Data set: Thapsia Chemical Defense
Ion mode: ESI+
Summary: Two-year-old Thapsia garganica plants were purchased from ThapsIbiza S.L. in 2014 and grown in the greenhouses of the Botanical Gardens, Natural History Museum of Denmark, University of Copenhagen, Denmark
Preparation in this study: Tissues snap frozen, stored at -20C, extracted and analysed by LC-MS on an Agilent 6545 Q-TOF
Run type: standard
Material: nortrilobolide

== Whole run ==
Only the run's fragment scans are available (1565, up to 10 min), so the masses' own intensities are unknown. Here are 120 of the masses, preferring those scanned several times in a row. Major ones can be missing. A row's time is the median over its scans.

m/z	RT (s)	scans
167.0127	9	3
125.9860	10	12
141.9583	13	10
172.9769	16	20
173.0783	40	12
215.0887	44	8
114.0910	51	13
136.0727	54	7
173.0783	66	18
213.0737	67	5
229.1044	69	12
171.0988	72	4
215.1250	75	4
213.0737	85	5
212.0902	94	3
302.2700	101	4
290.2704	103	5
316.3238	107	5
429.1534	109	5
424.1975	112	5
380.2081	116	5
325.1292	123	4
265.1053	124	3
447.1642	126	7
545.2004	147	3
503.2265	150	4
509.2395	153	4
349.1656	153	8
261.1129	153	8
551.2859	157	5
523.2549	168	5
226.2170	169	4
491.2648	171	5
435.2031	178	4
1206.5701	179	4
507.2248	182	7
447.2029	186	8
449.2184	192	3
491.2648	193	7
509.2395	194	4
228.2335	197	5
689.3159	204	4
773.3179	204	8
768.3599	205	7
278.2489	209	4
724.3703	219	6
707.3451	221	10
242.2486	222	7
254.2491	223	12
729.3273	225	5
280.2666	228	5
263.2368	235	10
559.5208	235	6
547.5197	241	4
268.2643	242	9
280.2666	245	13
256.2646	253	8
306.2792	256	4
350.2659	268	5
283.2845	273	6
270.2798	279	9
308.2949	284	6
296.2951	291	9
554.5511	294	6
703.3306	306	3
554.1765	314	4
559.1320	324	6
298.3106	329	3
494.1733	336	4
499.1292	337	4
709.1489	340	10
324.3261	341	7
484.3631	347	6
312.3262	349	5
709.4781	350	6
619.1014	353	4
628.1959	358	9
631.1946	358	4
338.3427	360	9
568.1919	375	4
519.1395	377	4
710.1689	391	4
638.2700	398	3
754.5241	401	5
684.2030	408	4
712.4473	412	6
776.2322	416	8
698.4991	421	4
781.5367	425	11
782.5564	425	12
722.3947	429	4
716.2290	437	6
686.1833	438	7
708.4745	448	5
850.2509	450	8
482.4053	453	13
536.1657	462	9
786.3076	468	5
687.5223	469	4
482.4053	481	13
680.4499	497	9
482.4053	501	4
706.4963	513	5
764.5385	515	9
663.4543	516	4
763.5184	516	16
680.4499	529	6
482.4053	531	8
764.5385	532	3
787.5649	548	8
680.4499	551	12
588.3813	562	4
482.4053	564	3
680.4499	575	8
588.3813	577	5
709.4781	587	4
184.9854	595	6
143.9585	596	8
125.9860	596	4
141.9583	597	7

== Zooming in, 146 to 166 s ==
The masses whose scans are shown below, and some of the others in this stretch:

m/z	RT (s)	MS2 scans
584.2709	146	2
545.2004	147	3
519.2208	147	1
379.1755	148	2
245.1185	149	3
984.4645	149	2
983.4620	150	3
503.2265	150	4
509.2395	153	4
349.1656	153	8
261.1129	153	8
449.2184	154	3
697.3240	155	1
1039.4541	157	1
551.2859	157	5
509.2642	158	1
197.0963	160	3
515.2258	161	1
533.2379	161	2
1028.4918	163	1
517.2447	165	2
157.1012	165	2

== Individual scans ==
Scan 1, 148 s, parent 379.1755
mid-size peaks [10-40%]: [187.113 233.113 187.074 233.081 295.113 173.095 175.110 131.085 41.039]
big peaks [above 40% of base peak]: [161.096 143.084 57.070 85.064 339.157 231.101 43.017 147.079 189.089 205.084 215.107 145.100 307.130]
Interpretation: Peaks explained: 231.101 C14H15O3+, 161.096 C11H13O+, 85.064 C5H9O+, 57.070 C4H9+. Ion C20H27O7+, likely [M+H]+ of C20H26O7; structure open.

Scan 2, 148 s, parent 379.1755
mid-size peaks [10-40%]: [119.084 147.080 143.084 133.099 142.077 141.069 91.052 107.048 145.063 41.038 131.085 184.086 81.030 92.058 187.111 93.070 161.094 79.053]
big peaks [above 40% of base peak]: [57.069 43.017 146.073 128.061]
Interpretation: Ion C20H27O7+, likely [M+H]+ of C20H26O7; structure open.

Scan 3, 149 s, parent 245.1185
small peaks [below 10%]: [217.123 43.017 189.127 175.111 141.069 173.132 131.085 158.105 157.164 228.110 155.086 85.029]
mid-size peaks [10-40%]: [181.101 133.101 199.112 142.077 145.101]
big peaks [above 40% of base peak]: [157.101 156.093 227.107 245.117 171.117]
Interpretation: Assigned ions: 227.107 C15H15O2+, 157.101 C12H13+. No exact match. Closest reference: 3-hydroxy-3,5a,9-trimethyl-3a,4,5,9b-tetrahydrobenzo[g][1]benzofuran-2,8-dione, CC1=C2C3OC(=O)C(C)(O)C3CCC2(C)C=CC1=O ([M+H]+ 263.1278), shifted by -18.0106 (-H2O). That gives C15H17O3+. Treat the relationship as a lead only.

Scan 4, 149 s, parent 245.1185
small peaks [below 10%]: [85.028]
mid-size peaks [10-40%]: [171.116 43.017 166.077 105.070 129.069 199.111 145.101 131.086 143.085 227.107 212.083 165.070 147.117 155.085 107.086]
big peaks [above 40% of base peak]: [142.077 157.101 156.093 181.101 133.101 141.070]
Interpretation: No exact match. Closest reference: Pterosin A, Cc1cc2c(c(C)c1CCO)C(=O)C(C)(CO)C2 ([M+H]+ 249.1485), shifted by -4.0313 (-H4). Formula C15H16O3, [M+H]+. The scaffold is a hypothesis.

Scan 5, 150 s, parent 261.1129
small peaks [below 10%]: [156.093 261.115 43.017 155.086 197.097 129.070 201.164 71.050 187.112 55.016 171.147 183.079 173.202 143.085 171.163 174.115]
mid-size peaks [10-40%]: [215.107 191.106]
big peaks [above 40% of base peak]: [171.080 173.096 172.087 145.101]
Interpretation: Fragments: 173.096 C12H13O+, 171.080 C12H11O+. Ion formula C15H17O4+; adduct and structure open. May be an in-source fragment.

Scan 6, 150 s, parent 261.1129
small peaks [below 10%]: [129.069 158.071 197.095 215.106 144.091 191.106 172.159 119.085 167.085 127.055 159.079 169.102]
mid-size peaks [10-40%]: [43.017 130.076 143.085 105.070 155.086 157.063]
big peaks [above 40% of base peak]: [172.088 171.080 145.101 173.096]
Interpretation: Ion formula C15H17O4+; adduct and structure open. May be an in-source fragment.

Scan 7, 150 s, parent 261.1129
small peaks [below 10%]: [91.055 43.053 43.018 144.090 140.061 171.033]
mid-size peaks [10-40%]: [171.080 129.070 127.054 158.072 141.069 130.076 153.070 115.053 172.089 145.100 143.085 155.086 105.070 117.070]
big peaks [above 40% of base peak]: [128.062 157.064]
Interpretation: Ion formula C15H17O4+; adduct and structure open. May be an in-source fragment.

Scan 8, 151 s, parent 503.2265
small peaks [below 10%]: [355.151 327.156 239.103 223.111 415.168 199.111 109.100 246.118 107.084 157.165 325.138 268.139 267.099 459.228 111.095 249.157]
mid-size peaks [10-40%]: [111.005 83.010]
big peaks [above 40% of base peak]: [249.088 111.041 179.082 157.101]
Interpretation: Fragments with one fitting formula: 157.101 C12H13+, 109.100 C8H13+.

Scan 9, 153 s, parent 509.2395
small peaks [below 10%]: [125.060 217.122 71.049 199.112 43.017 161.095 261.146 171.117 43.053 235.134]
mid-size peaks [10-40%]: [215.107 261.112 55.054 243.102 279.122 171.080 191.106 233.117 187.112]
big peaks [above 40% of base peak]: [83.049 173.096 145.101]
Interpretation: Assigned ions: 173.096 C12H13O+, 83.049 C5H7O+. [M+H]+ of C26H36O10. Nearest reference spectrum Nortrilobolide, O=C(C)OC1(C)CC(OC(=O)CCC)C2(O)C(OC(=O)C2(C)O)C2=C(C)C(OC(=O)C(C)=CC)CC21; the fit is partial, so an isomer is as likely. (Organic acids and derivatives / Carboxylic acids and derivatives)

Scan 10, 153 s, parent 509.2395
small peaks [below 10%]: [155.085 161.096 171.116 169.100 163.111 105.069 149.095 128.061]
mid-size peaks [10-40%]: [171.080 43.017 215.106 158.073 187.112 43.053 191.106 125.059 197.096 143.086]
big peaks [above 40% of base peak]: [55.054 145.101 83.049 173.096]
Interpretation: Tentatively Nortrilobolide, CC=C(C)C(=O)OC1CC2C(=C1C)C1OC(=O)C(C)(O)C1(O)C(OC(=O)CCC)CC2(C)OC(C)=O (C26H36O10, [M+H]+).
Ranked candidates for C26H36O10 [M+H]+:
- 61% Nortrilobolide, CC=C(C)C(=O)OC1CC2C(=C1C)C1OC(=O)C(C)(O)C1(O)C(OC(=O)CCC)CC2(C)OC(C)=O
- 39% something else

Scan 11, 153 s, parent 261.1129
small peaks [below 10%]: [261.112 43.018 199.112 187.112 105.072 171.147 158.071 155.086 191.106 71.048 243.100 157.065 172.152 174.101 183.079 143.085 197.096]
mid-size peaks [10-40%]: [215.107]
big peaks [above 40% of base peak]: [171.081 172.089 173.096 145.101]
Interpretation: Ion formula C15H17O4+; adduct and structure open. May be an in-source fragment.

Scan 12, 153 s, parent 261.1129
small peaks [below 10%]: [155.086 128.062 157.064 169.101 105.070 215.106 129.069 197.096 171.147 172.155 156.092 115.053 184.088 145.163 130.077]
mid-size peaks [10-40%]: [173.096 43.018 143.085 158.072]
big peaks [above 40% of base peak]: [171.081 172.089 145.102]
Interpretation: Fragments: 171.081 C12H11O+, 145.102 C11H13+. Ion formula C15H17O4+; adduct and structure open. May be an in-source fragment.

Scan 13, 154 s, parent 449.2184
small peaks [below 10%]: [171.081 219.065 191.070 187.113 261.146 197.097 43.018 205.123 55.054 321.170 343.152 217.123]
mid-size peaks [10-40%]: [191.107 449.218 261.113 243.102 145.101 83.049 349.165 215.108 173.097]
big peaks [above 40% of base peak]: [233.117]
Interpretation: Ion formula probably C24H33O8+. This scan alone may not settle the call.
Ranked candidates for C24H32O8 [M+H]+:
- 9% C=C1C(=O)OC2CC(C)C=CC(=O)C(C)(O)C(OC(=O)C3CC3)C(OC(=O)CC(C)C)C12
- 7% C=C(C)C(=O)OC1C2C(=C)C(=O)OC2CC(C)C=CC(=O)C(C)(O)C1OC(=O)CC(C)C
- 84% something else

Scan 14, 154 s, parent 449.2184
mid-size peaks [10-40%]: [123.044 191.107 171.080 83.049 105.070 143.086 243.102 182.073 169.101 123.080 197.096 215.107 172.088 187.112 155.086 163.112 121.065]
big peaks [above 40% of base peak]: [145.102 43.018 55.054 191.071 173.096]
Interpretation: Ion C24H33O8+, likely [M+H]+ of C24H32O8; structure open.

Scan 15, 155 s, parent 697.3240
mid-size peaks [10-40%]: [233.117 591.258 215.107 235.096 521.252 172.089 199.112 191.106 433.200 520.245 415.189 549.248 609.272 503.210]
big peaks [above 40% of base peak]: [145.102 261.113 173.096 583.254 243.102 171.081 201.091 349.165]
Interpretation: Formula candidates: C38H49O12+ 0.13. Fragments with one fitting formula: 145.102 C11H13+.

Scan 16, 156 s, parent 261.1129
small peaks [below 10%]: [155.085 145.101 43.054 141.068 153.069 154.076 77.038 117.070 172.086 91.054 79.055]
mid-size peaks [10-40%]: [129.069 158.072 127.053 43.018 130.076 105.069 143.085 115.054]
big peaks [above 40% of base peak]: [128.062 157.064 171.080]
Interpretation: Ion formula C15H17O4+; adduct and structure open. May be an in-source fragment.

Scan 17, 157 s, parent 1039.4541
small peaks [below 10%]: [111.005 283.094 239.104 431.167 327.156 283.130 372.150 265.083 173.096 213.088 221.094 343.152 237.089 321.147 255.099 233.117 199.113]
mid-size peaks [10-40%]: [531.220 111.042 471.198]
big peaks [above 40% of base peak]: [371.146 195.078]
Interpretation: Appears at about the same time as scan 9, and together they fit one molecule, C26H36O10, as [M+H]+ there and [2M+Na]+ here. So this ion is probably C52H72NaO20+.
Ranked candidates for C26H36O10 [2M+Na]+:
- 24% Nortrilobolide, CC=C(C)C(=O)OC1CC2C(=C1C)C1OC(=O)C(C)(O)C1(O)C(OC(=O)CCC)CC2(C)OC(C)=O
- 76% something else

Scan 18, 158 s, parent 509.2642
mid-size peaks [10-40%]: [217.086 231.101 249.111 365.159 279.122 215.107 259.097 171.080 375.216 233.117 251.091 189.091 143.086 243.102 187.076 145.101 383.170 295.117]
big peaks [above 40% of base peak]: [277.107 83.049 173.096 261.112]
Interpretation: Formula candidates: C27H42O7P+ 0.15; C29H37N2O6+ 0.13. Fragments with one fitting formula: 145.101 C11H13+, 143.086 C11H11+.

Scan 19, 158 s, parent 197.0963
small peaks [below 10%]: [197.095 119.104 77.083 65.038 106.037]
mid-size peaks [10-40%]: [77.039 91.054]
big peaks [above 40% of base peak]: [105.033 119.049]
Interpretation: Ion C14H13O+, likely [M+H]+ of C14H12O; structure open. Likely class: Benzene and substituted derivatives.

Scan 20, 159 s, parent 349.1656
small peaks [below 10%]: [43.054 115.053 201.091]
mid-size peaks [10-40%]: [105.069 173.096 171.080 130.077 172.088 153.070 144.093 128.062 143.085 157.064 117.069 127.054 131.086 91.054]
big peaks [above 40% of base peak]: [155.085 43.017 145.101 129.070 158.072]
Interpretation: Ion formula probably C19H25O6+. This scan alone may not settle the call.

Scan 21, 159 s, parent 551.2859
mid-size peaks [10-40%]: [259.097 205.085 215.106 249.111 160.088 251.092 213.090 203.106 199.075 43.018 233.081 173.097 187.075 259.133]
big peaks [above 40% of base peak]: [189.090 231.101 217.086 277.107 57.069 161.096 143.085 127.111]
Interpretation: Ion C29H43O10+, likely [M+H]+ of C29H42O10; structure open.
Ranked candidates for C29H44O11 [M+H-H2O]+:
- 11% CCCCCCCC(=O)OC1C(O)C(C)=C2C1C(C)(OC(C)=O)CC(OC(=O)CCC)C1(O)C2OC(=O)C1(C)O
- 89% something else

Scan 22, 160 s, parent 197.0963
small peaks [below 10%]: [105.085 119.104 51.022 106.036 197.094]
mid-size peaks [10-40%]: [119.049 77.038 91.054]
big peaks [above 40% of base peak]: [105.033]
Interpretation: Assigned ions: 119.049 C8H7O+, 105.033 C7H5O+. Ion C14H13O+, likely [M+H]+ of C14H12O; structure open. Likely class: Benzene and substituted derivatives.

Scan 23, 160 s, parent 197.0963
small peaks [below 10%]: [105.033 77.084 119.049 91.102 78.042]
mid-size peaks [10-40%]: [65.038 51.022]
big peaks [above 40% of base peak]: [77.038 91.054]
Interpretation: Fragment formulas: 91.054 C7H7+, 77.038 C6H5+, 65.038 C5H5+. Ion C14H13O+, likely [M+H]+ of C14H12O; structure open.

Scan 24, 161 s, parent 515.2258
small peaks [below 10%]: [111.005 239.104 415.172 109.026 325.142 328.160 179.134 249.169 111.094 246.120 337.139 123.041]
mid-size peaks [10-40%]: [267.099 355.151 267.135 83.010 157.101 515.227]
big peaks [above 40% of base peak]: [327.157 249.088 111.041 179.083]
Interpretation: Ion formula probably C26H36NaO9+. Another ion of the same compound would help confirm this.

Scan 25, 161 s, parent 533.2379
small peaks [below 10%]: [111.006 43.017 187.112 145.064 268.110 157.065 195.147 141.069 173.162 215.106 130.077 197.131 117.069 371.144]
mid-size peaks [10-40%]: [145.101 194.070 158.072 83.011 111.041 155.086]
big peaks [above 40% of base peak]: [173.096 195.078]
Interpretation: Ion formula probably C26H38NaO10+. This scan alone may not settle the call.

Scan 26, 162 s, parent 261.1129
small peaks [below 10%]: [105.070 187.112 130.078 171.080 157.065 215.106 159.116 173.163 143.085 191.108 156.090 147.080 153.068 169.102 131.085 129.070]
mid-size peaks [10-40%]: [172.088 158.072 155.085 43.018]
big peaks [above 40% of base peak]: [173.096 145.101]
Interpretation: Fragments: 173.096 C12H13O+, 155.085 C12H11+, 145.101 C11H13+, 43.018 C2H3O+. Ion formula C15H17O4+; adduct and structure open.

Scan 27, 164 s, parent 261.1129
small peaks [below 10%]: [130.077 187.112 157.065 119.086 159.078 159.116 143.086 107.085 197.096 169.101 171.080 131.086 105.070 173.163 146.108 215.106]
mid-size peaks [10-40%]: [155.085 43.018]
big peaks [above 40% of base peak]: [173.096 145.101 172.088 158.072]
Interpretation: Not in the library, but it fragments like 8-hydroxy-3,6,9-trimethyl-3a,4,5,9b-tetrahydro-3H-benzo[g][1]benzofuran-2-one (Cc1cc(O)c(C)c2c1CCC1C(C)C(=O)OC21) offset by +13.9793 = +O -H2. That gives C15H16O4 ([M+H]+). Treat the relationship as a lead only.

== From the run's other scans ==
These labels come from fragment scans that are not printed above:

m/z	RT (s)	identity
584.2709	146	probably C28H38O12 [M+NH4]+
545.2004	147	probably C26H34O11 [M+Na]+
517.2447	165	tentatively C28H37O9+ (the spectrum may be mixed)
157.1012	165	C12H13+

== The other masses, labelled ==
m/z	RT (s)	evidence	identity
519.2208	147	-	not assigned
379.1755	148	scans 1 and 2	probably C20H26O7 [M+H]+
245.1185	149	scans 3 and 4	probably C15H16O3 [M+H]+
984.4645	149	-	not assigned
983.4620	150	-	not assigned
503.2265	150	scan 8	not assigned
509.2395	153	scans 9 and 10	tentatively Nortrilobolide or an isomer, C26H36O10 [M+H]+
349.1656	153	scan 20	tentatively C19H25O6+
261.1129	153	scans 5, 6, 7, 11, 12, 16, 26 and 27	probably C15H16O4 [M+H]+
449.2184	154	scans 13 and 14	probably C24H32O8 [M+H]+
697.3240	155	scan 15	not assigned
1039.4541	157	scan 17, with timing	probably [2M+Na]+ of the molecule that gives 509.2395 (tentatively Nortrilobolide or an isomer)
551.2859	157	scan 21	probably C29H42O10 [M+H]+
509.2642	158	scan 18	not assigned
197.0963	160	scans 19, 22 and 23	probably C14H12O [M+H]+
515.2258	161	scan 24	tentatively C26H36NaO9+
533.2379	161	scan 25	tentatively C26H38NaO10+
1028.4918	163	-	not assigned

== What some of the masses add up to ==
- At 153 s, 2 masses probably come from one molecule, tentatively Nortrilobolide or an isomer (C26H36O10): 509.2395 [M+H]+ and 1039.4541 [2M+Na]+.